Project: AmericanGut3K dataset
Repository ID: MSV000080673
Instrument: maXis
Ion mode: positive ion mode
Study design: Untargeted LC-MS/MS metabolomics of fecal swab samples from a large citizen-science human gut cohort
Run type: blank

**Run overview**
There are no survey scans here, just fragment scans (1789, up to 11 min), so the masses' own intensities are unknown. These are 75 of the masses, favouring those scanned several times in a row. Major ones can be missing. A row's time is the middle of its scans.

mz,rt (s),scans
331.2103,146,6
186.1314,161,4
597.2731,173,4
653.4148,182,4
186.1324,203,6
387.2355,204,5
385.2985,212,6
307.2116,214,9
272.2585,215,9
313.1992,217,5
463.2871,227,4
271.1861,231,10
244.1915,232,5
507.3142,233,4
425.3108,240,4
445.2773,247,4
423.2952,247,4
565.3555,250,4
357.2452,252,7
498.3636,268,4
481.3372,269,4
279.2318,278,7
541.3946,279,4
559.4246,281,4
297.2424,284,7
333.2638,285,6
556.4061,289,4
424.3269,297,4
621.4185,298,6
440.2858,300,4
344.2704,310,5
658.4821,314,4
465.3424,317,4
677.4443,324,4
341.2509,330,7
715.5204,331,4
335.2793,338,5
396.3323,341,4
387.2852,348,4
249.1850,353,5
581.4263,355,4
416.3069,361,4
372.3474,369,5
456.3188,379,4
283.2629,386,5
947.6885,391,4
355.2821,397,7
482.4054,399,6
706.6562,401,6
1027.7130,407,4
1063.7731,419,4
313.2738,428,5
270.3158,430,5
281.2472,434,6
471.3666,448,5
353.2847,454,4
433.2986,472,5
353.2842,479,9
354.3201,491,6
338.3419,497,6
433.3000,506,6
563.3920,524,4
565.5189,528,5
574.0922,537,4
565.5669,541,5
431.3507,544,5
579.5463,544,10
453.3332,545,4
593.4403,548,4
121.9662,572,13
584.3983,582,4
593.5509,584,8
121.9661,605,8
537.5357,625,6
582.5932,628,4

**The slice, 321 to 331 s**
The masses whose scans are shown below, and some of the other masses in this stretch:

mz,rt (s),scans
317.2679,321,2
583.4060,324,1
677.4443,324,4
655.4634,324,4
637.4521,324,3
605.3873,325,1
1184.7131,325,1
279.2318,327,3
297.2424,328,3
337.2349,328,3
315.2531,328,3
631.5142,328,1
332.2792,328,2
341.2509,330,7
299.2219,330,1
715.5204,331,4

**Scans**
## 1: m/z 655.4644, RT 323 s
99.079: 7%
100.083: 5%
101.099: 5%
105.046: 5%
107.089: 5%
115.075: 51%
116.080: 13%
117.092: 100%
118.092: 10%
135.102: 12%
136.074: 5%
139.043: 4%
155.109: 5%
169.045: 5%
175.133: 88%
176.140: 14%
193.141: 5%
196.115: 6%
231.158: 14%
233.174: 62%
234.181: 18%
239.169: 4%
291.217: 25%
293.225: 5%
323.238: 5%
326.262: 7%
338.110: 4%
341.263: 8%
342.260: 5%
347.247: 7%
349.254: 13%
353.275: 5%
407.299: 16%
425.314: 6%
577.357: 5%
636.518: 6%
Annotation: Fragments with one fitting formula: 135.102 C6H15O3+, 117.092 C6H13O2+, 115.075 C6H11O2+.

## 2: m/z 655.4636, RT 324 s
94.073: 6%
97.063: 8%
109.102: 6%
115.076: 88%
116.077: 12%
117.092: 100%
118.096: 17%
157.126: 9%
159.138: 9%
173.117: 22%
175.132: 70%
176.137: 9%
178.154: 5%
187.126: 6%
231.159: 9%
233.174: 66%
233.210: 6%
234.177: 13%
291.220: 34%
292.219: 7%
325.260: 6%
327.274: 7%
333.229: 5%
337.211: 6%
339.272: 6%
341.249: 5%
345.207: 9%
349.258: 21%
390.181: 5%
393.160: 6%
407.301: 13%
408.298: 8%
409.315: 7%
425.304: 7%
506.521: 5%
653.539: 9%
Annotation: Fragments with one fitting formula: 159.138 C9H19O2+, 117.092 C6H13O2+, 115.076 C6H11O2+, 109.102 C8H13+.

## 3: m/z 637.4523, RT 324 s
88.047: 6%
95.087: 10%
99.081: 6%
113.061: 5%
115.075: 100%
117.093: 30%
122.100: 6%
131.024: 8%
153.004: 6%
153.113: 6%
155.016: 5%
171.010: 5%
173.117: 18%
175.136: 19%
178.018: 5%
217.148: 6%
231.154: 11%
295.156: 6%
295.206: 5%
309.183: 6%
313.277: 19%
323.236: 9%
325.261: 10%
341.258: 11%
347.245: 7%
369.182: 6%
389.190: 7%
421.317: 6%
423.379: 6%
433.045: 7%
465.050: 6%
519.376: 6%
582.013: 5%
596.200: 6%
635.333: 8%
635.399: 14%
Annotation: Fragments with one fitting formula: 153.113 C7H13N4+, 115.075 C6H11O2+, 99.081 C6H11O+.

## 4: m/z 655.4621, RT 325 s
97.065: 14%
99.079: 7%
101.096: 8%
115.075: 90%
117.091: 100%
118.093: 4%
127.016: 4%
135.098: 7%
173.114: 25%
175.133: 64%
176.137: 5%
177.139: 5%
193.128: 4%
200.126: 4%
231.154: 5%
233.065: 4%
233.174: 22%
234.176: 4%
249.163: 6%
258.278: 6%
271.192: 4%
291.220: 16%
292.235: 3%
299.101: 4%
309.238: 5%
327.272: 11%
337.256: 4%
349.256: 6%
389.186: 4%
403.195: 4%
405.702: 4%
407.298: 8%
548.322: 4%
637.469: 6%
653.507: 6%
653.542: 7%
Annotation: Fragments with one fitting formula: 115.075 C6H11O2+, 101.096 C6H13O+, 97.065 C6H9O+.

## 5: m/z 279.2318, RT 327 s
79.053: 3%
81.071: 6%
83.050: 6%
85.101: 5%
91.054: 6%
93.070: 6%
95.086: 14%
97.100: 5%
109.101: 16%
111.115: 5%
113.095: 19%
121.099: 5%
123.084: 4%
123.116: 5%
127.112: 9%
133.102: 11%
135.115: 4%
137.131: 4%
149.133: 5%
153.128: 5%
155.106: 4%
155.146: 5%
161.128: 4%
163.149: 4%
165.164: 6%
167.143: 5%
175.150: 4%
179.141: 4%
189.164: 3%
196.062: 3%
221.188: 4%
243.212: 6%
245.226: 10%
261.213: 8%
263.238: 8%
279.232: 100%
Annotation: Ion formula C18H31O2+; adduct and structure open. May be an in-source fragment.
Assigned peaks: 79.053: C6H7+ | 85.101: C6H13+ | 91.054: C7H7+ | 93.070: C7H9+ | 95.086: C7H11+ | 97.100: C7H13+ | 109.101: C8H13+ | 113.095: C7H13O+ | 123.116: C9H15+ | 127.112: C8H15O+ | 133.102: C10H13+ | 137.131: C10H17+ | 149.133: C11H17+ | 153.128: C10H17O+ | 155.106: C9H15O2+ | 163.149: C12H19+ | 165.164: C12H21+ | 167.143: C11H19O+ | 189.164: C14H21+ (loss of C4H10O2) | 279.232: precursor

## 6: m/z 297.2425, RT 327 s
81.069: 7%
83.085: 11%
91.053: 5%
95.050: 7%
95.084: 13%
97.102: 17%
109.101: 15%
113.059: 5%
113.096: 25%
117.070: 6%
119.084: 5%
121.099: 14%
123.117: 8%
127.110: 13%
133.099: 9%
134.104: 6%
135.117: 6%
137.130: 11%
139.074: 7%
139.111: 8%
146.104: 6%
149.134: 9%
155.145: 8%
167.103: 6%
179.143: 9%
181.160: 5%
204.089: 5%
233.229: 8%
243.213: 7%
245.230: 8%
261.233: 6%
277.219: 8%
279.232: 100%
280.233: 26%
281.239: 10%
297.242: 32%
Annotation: Ion formula C18H33O3+; adduct and structure open.
Assigned peaks: 81.069: C6H9+ | 83.085: C6H11+ | 91.053: C7H7+ | 95.050: C6H7O+ | 97.102: C7H13+ | 109.101: C8H13+ | 113.059: C6H9O2+ | 113.096: C7H13O+ | 117.070: C9H9+ | 123.117: C9H15+ | 135.117: C10H15+ | 139.074: C8H11O2+ | 139.111: C9H15O+ | 179.143: C12H19O+ | 279.232: C18H31O2+ (loss of H2O) | 297.242: precursor

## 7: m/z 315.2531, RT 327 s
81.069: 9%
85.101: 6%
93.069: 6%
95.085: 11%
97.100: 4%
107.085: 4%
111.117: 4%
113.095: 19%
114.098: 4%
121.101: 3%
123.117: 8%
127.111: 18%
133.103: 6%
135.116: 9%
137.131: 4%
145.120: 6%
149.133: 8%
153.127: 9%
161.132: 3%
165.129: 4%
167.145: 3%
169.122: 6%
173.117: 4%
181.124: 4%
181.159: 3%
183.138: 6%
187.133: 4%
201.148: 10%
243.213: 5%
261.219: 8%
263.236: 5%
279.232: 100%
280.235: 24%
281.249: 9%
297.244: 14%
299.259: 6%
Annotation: Ion formula C18H35O4+; adduct and structure open.
Assigned peaks: 81.069: C6H9+ | 85.101: C6H13+ | 93.069: C7H9+ | 95.085: C7H11+ | 107.085: C8H11+ | 111.117: C8H15+ | 113.095: C7H13O+ | 123.117: C9H15+ | 127.111: C8H15O+ | 135.116: C10H15+ | 137.131: C10H17+ | 149.133: C11H17+ | 153.127: C10H17O+ | 169.122: C10H17O2+ | 183.138: C11H19O2+ | 187.133: C10H19O3+ | 201.148: C11H21O3+ | 261.219: C18H29O+ (loss of 3 H2O) | 279.232: C18H31O2+ (loss of 2 H2O)

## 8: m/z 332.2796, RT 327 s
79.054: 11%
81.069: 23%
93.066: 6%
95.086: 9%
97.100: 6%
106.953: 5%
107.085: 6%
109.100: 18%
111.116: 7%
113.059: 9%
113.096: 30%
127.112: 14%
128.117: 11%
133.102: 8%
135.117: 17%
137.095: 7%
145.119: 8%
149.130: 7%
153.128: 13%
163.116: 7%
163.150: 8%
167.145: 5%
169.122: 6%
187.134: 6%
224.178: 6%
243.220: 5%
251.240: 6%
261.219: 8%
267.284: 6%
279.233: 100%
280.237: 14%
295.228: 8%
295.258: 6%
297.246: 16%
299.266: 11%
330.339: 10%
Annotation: Ion formula probably C18H38NO4+.
Assigned peaks: 79.054: C6H7+ | 81.069: C6H9+ | 95.086: C7H11+ | 97.100: C7H13+ | 107.085: C8H11+ | 109.100: C8H13+ | 111.116: C8H15+ | 113.059: C6H9O2+ | 113.096: C7H13O+ | 127.112: C8H15O+ | 135.117: C10H15+ | 137.095: C9H13O+ | 153.128: C10H17O+ | 169.122: C10H17O2+ | 279.233: C18H31O2+ (loss of 2 H2O + NH3)

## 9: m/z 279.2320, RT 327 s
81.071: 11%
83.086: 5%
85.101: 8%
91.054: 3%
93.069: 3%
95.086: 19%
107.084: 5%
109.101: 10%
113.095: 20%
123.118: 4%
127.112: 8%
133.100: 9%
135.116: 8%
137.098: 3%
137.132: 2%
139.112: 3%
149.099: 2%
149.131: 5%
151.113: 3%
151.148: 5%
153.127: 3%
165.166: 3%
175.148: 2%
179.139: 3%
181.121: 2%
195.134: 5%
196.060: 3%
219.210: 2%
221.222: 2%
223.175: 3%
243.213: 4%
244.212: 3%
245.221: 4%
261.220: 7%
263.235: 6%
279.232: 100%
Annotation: Ion formula C18H31O2+; adduct and structure open. May be an in-source fragment.
Assigned peaks: 81.071: C6H9+ | 83.086: C6H11+ | 85.101: C6H13+ | 91.054: C7H7+ | 95.086: C7H11+ | 107.084: C8H11+ | 109.101: C8H13+ | 113.095: C7H13O+ | 127.112: C8H15O+ | 133.100: C10H13+ | 135.116: C10H15+ | 137.132: C10H17+ | 139.112: C9H15O+ | 151.148: C11H19+ | 153.127: C10H17O+ | 175.148: C13H19+ | 181.121: C11H17O2+ (loss of C7H14) | 219.210: C16H27+ (loss of C2H4O2) | 261.220: C18H29O+ (loss of H2O) | 279.232: precursor

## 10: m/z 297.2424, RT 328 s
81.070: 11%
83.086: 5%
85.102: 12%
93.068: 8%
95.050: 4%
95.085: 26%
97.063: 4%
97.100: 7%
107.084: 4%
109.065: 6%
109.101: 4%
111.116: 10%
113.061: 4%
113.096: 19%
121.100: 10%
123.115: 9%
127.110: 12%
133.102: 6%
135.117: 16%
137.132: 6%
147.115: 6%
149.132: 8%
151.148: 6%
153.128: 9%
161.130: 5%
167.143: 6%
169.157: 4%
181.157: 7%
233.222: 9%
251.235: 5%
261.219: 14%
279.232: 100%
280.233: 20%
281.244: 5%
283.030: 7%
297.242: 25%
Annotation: Ion formula C18H33O3+; adduct and structure open.
Assigned peaks: 81.070: C6H9+ | 83.086: C6H11+ | 85.102: C6H13+ | 95.050: C6H7O+ | 95.085: C7H11+ | 97.100: C7H13+ | 109.065: C7H9O+ | 109.101: C8H13+ | 111.116: C8H15+ | 113.096: C7H13O+ | 121.100: C9H13+ | 133.102: C10H13+ | 135.117: C10H15+ | 137.132: C10H17+ | 149.132: C11H17+ | 151.148: C11H19+ | 153.128: C10H17O+ | 167.143: C11H19O+ | 251.235: C17H31O+ (loss of CH2O2) | 261.219: C18H29O+ (loss of 2 H2O) | 279.232: C18H31O2+ (loss of H2O) | 297.242: precursor

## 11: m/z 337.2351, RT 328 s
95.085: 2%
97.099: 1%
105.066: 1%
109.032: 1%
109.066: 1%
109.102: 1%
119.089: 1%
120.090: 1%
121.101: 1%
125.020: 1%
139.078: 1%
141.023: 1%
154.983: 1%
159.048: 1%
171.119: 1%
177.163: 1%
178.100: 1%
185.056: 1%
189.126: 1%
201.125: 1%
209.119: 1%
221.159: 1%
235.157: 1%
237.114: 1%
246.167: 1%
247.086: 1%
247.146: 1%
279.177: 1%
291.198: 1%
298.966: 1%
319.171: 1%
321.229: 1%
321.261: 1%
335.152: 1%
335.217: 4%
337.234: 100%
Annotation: Ion formula probably C20H33O4+. A better scan would help confirm this.

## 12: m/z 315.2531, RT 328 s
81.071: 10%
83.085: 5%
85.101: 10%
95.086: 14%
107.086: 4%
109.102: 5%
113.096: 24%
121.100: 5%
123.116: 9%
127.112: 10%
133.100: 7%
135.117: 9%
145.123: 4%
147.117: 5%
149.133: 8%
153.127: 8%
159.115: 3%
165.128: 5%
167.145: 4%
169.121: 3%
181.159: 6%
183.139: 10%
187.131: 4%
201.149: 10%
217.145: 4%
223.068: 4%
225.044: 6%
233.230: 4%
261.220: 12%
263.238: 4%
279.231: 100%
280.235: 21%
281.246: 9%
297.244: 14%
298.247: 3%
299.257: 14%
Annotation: Ion formula C18H35O4+; adduct and structure open.
Assigned peaks: 83.085: C6H11+ | 85.101: C6H13+ | 95.086: C7H11+ | 109.102: C8H13+ | 113.096: C7H13O+ | 123.116: C9H15+ | 127.112: C8H15O+ | 133.100: C10H13+ | 135.117: C10H15+ | 147.117: C11H15+ | 149.133: C11H17+ | 153.127: C10H17O+ | 165.128: C11H17O+ | 181.159: C12H21O+ | 201.149: C11H21O3+ | 261.220: C18H29O+ (loss of 3 H2O) | 279.231: C18H31O2+ (loss of 2 H2O)

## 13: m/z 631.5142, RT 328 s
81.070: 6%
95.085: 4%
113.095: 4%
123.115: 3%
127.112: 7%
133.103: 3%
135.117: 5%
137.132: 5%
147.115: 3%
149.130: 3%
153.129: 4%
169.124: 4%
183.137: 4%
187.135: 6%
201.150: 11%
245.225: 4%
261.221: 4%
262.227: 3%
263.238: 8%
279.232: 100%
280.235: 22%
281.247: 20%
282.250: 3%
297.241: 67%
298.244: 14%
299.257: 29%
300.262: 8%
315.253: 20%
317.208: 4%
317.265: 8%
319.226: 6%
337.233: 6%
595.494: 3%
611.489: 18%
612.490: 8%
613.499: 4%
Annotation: Likely formula C36H70O8 ([M+H]+, ion C36H71O8+).
Assigned peaks: 81.070: C6H9+ | 95.085: C7H11+ | 113.095: C7H13O+ | 127.112: C8H15O+ | 135.117: C10H15+ | 137.132: C10H17+ | 183.137: C11H19O2+ | 245.225: C18H29+ | 261.221: C18H29O+ | 279.232: C18H31O2+ | 281.247: C18H33O2+ | 297.241: C18H33O3+ | 299.257: C18H35O3+ | 315.253: C18H35O4+ | 319.226: C20H31O3+ | 613.499: C36H69O7+ (loss of H2O)

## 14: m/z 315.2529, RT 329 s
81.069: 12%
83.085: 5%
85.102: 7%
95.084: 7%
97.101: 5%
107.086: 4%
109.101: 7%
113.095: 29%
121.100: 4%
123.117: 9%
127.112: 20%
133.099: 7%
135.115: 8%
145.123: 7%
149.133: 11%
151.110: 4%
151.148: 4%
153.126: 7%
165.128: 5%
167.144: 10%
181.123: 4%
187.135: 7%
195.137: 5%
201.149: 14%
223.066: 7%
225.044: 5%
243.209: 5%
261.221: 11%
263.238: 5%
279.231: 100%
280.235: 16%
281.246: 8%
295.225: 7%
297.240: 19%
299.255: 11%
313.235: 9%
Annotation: Ion formula C18H35O4+; adduct and structure open.
Assigned peaks: 81.069: C6H9+ | 83.085: C6H11+ | 85.102: C6H13+ | 97.101: C7H13+ | 109.101: C8H13+ | 113.095: C7H13O+ | 121.100: C9H13+ | 123.117: C9H15+ | 127.112: C8H15O+ | 145.123: C8H17O2+ | 149.133: C11H17+ | 165.128: C11H17O+ | 167.144: C11H19O+ | 201.149: C11H21O3+ | 243.209: C18H27+ | 261.221: C18H29O+ (loss of 3 H2O) | 279.231: C18H31O2+ (loss of 2 H2O) | 297.240: C18H33O3+ (loss of H2O)

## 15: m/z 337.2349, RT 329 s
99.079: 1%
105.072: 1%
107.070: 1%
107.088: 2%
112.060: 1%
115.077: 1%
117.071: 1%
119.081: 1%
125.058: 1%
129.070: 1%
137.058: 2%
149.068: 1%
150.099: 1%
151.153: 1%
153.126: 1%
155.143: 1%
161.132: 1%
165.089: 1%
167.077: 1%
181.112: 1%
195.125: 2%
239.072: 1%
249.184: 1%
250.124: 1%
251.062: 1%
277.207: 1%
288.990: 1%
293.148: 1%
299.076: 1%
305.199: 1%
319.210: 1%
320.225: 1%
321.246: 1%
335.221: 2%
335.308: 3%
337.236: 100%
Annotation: Ion formula probably C20H33O4+. A better scan would help confirm this.

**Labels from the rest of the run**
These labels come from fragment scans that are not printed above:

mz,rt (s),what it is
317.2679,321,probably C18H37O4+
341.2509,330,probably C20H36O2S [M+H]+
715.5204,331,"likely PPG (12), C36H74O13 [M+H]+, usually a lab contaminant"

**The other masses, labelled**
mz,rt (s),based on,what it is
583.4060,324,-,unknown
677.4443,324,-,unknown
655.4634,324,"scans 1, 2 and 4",unknown
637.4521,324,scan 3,unknown
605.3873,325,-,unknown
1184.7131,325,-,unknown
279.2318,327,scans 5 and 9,C18H31O2+
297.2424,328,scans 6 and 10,C18H33O3+
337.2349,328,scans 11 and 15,tentatively C20H33O4+
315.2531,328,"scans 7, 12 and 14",C18H35O4+
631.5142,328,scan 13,probably C36H70O8 [M+H]+
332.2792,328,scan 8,tentatively C18H38NO4+
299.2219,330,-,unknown